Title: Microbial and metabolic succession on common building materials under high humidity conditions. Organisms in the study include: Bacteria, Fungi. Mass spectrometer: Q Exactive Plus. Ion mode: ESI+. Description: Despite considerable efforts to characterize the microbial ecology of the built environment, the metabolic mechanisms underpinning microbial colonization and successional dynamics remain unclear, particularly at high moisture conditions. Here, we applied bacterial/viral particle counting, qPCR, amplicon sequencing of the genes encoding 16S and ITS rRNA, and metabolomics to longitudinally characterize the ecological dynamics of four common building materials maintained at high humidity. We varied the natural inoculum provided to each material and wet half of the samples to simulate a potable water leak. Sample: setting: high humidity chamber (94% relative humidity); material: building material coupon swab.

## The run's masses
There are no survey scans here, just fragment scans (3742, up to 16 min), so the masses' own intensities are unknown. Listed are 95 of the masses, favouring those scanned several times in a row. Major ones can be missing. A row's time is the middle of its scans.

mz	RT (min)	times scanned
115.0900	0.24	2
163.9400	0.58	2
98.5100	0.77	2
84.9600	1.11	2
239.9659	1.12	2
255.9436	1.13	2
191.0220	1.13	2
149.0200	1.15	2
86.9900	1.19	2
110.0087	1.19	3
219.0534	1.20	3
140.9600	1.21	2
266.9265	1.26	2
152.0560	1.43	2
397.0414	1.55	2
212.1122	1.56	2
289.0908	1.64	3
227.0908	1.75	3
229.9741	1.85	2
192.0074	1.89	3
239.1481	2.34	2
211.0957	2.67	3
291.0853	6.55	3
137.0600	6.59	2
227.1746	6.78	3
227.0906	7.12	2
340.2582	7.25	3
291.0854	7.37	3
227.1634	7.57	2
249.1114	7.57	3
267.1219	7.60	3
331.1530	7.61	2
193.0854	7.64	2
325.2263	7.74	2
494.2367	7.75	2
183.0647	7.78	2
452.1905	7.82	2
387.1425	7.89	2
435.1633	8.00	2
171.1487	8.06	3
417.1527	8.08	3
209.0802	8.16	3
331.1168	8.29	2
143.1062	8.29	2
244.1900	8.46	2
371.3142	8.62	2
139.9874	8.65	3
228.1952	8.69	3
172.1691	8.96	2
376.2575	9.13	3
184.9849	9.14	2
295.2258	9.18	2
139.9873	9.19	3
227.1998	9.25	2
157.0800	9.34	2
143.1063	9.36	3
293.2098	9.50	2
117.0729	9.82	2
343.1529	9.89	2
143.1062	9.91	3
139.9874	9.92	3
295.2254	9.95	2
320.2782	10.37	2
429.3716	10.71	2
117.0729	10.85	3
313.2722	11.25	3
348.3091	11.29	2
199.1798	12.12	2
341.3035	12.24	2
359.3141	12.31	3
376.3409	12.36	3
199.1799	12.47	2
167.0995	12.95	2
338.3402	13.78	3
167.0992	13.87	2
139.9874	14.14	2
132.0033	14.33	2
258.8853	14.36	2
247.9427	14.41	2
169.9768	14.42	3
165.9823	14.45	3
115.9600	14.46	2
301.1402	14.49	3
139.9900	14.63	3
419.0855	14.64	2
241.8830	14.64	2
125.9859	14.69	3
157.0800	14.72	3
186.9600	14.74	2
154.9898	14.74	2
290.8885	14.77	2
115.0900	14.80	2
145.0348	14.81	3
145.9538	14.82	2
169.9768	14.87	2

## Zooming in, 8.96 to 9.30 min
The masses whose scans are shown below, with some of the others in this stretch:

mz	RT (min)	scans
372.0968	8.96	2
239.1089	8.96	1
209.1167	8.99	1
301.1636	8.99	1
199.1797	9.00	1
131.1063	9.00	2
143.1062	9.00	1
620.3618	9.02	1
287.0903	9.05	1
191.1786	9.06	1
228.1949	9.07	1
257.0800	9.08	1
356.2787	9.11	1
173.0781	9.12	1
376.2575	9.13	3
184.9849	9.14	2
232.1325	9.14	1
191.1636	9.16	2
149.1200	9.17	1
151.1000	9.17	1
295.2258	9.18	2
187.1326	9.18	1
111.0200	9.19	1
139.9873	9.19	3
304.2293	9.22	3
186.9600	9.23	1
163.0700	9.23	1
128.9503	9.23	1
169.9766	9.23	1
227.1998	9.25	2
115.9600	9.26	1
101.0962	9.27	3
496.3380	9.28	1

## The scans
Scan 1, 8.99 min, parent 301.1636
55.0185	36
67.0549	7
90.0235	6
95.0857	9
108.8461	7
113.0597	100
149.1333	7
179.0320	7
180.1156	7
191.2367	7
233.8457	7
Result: Tentative composition C15H25O6+. (p = 0.69).
Assigned peaks:
  m/z 55.0185 C3H3O+
  m/z 67.0549 C5H7+
  m/z 95.0857 C7H11+
  m/z 113.0597 C6H9O2+
  m/z 149.1333 C11H17+
Ranked candidates for C15H24O6 [M+H]+:
  2-[2-(2-prop-2-enoyloxypropoxy)propoxy]propyl prop-2-enoate, C=CC(=O)OCC(C)OCC(C)OCC(C)OC(=O)C=C, p=45%
  C=CC(=O)OC(C)COCC(C)OCC(C)OC(=O)C=C, p=5%
  something else, p=50%

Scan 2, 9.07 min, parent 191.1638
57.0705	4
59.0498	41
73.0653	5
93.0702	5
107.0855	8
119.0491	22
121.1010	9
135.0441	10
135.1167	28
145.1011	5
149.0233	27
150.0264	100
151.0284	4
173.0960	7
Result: Tentative composition C10H23O3+. Some main peaks are unassigned, so the spectrum may be mixed.

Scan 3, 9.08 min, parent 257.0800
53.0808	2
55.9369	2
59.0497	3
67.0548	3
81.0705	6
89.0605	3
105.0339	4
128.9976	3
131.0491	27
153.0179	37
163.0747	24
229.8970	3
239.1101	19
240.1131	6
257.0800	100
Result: Likely Pinocembrin, O=C1CC(c2ccccc2)Oc2cc(O)cc(O)c21 (C15H12O4, [M+H]+). (p = 0.77). Likely class: Flavonoids.
Assigned peaks:
  m/z 59.0497 C3H7O+
  m/z 67.0548 C5H7+
  m/z 105.0339 C7H5O+ benzoyl
  m/z 131.0491 C9H7O+
  m/z 153.0179 C7H5O4+
  m/z 257.0800 C15H13O4+ (precursor)
Ranked candidates for C15H12O4 [M+H]+:
  Pinocembrin, O=C1CC(c2ccccc2)Oc2cc(O)cc(O)c21, p=77%
  Pinocembrin chalcone, O=C(C=Cc1ccccc1)c1c(O)cc(O)cc1O, p=6%
  something else, p=17%

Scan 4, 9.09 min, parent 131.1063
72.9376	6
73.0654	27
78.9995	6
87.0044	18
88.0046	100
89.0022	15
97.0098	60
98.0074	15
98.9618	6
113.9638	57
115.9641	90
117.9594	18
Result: Likely formula C7H14O2 ([M+H]+, ion C7H15O2+). Some main peaks are unassigned, so the spectrum may be mixed.

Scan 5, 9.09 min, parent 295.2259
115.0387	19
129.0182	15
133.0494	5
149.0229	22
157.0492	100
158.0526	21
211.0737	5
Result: Composition C18H31O3+; not identified further. This scan alone may not settle the call. Some main peaks are unassigned, so the spectrum may be mixed.

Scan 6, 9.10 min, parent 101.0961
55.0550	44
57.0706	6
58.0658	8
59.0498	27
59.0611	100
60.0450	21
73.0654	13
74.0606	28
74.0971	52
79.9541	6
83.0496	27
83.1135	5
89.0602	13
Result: Likely formula C6H12O ([M+H]+, ion C6H13O+). Some main peaks are unassigned, so the spectrum may be mixed.

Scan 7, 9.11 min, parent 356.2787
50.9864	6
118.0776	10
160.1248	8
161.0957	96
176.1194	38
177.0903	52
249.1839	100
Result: Tentative composition C20H38NO4+. (p = 0.78).
Assigned peaks:
  m/z 161.0957 C11H13O+
  m/z 176.1194 C12H16O+•
  m/z 177.0903 C11H13O2+

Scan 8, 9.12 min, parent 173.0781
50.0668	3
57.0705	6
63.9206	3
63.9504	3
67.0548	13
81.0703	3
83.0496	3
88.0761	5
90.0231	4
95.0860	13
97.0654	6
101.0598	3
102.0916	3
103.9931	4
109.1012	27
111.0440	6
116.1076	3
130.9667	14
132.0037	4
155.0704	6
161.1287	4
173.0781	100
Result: Likely formula C6H14O4 ([M+Na]+, ion C6H14NaO4+).

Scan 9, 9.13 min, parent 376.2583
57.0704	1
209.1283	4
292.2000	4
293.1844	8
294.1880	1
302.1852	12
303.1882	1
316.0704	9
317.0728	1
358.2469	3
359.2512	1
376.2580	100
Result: Tentatively CC(C)(C)C(=O)Nc1cc(NC(=O)C(C)(C)C)cc(NC(=O)C(C)(C)C)c1 (C21H33N3O3, [M+H]+). (p = 0.53). Likely class: Benzene and substituted derivatives.
Assigned peaks:
  m/z 57.0704 C4H9+
  m/z 209.1283 C11H17N2O2+
  m/z 292.2000 C16H26N3O2+
  m/z 293.1844 C16H25N2O3+
  m/z 302.1852 C17H24N3O2+
  m/z 358.2469 C21H32N3O2+
  m/z 376.2580 C21H34N3O3+ (precursor)
Ranked candidates for C21H33N3O3 [M+H]+:
  CC(C)(C)C(=O)Nc1cc(NC(=O)C(C)(C)C)cc(NC(=O)C(C)(C)C)c1, p=53%
  CC(C)CC(=O)Nc1cc(NC(=O)C(C)(C)C)cc(NC(=O)C(C)(C)C)c1, p=4%
  something else, p=43%

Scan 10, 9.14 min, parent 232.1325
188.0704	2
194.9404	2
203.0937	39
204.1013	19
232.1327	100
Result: Likely 7-Diethylamino-4-methylcoumarin, CCN(CC)c1ccc2c(C)cc(=O)oc2c1 (C14H17NO2, [M+H]+). (p = 0.85). Likely class: Coumarins and derivatives.
Assigned peaks:
  m/z 188.0704 C11H10NO2+
  m/z 203.0937 C12H13NO2+•
  m/z 204.1013 C12H14NO2+
  m/z 232.1327 C14H18NO2+ (precursor)
Ranked candidates for C14H17NO2 [M+H]+:
  7-Diethylamino-4-methylcoumarin, CCN(CC)c1ccc2c(C)cc(=O)oc2c1, p=85%
  something else, p=15%

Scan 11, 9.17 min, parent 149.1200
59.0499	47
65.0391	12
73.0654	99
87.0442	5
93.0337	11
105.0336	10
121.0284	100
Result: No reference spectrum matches. No confident formula.

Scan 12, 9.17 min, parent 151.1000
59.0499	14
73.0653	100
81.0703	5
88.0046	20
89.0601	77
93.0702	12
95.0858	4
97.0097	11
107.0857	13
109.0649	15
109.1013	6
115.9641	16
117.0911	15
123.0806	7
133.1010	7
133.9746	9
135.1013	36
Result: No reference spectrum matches. No confident formula. Small ions: 109.1013 C8H13+, 107.0857 C8H11+, 93.0702 C7H9+, 81.0703 C6H9+.

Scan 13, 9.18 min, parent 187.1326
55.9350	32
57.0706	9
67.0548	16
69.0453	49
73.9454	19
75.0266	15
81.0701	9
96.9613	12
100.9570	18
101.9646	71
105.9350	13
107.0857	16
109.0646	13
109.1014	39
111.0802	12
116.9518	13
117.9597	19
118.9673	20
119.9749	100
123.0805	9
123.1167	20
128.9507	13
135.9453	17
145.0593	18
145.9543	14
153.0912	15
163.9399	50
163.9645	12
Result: Likely formula C10H18O3 ([M+H]+, ion C10H19O3+). Some main peaks are unassigned, so the spectrum may be mixed.

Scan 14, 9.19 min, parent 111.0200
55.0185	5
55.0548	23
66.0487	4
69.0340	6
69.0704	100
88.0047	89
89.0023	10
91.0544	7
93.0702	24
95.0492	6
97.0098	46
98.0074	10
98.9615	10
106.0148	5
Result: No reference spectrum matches. No confident formula.

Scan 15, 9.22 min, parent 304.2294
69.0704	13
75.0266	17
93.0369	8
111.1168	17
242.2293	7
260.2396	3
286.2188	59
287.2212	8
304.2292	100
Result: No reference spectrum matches. Candidate ion formulas, none certain: C16H34NO2S+ 0.55. If right, neutral C16H33NO2S, [M+H]+. Under C16H34NO2S+: peaks explained: 286.2188 C16H32NOS+, 260.2396 C15H34NS+, 111.1168 C8H15+, 93.0369 C3H9OS+, 75.0266 C3H7S+, 69.0704 C5H9+. Losses from the precursor: H2O to 286.2188.

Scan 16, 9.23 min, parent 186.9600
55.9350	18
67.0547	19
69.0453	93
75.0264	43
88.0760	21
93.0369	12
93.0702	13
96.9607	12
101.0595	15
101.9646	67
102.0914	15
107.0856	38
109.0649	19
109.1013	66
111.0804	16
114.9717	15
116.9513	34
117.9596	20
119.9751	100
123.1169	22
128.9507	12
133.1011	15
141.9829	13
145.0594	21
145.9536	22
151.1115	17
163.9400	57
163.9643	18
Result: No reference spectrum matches. No confident formula.

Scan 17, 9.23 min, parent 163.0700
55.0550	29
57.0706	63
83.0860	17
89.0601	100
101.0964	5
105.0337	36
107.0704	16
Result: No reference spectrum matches. No confident formula. Small ions: 107.0704 C4H11O3+, 89.0601 C4H9O2+. Often a marker: 89.0601 (polyethylene glycol unit); isomers are possible.

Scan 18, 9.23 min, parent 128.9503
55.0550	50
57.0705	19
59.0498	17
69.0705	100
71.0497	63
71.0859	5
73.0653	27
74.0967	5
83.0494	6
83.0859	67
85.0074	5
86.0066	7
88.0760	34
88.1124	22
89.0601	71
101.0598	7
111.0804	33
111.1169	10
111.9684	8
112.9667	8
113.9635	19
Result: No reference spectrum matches. No confident formula.

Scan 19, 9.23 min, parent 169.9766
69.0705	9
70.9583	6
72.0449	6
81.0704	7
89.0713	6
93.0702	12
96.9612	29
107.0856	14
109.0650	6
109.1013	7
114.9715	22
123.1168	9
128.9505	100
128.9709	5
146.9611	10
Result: Probably not a sample metabolite as such: iron adduct ion, FeC4H6N2O2+. (p = 0.97)

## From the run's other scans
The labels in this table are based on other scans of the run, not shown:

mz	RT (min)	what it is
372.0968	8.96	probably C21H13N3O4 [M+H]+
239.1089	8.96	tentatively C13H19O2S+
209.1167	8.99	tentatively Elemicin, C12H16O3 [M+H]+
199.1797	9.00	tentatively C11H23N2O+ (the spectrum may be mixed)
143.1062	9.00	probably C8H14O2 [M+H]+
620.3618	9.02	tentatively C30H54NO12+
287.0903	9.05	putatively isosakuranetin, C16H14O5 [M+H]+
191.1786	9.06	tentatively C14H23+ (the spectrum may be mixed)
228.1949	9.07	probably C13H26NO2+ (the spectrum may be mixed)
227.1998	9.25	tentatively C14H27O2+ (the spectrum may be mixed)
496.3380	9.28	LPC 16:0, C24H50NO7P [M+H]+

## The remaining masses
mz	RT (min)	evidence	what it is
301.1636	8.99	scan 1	tentatively C15H25O6+
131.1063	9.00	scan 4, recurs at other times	probably C7H14O2 [M+H]+ (the spectrum may be mixed) (perhaps background, or a peak's tail)
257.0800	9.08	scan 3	likely Pinocembrin, C15H12O4 [M+H]+
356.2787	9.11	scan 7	tentatively C20H38NO4+
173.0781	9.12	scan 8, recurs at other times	probably C6H14O4 [M+Na]+ (perhaps background, or a peak's tail)
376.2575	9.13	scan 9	tentatively CC(C)(C)C(=O)Nc1cc(NC(=O)C(C)(C)C)cc(NC(=O)C(C)(C)C)c1, C21H33N3O3 [M+H]+, usually a lab contaminant
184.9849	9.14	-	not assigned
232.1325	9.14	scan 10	likely 7-Diethylamino-4-methylcoumarin, C14H17NO2 [M+H]+, usually a lab contaminant
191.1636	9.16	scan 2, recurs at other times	tentatively C10H23O3+ (the spectrum may be mixed) (perhaps background, or a peak's tail)
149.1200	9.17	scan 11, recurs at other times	not assigned (perhaps background, or a peak's tail)
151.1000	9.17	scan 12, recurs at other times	not assigned (perhaps background, or a peak's tail)
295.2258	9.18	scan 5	probably C18H31O3+ (the spectrum may be mixed)
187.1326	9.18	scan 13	probably C10H18O3 [M+H]+ (the spectrum may be mixed)
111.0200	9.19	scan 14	not assigned
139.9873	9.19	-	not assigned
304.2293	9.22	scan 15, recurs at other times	not assigned (perhaps background, or a peak's tail)
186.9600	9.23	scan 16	not assigned
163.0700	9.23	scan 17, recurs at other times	not assigned (perhaps background, or a peak's tail)
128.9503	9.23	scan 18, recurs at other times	not assigned (perhaps background, or a peak's tail)
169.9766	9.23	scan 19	probably an iron adduct ion
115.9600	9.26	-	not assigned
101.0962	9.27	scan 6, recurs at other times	probably C6H12O [M+H]+ (the spectrum may be mixed) (perhaps background, or a peak's tail)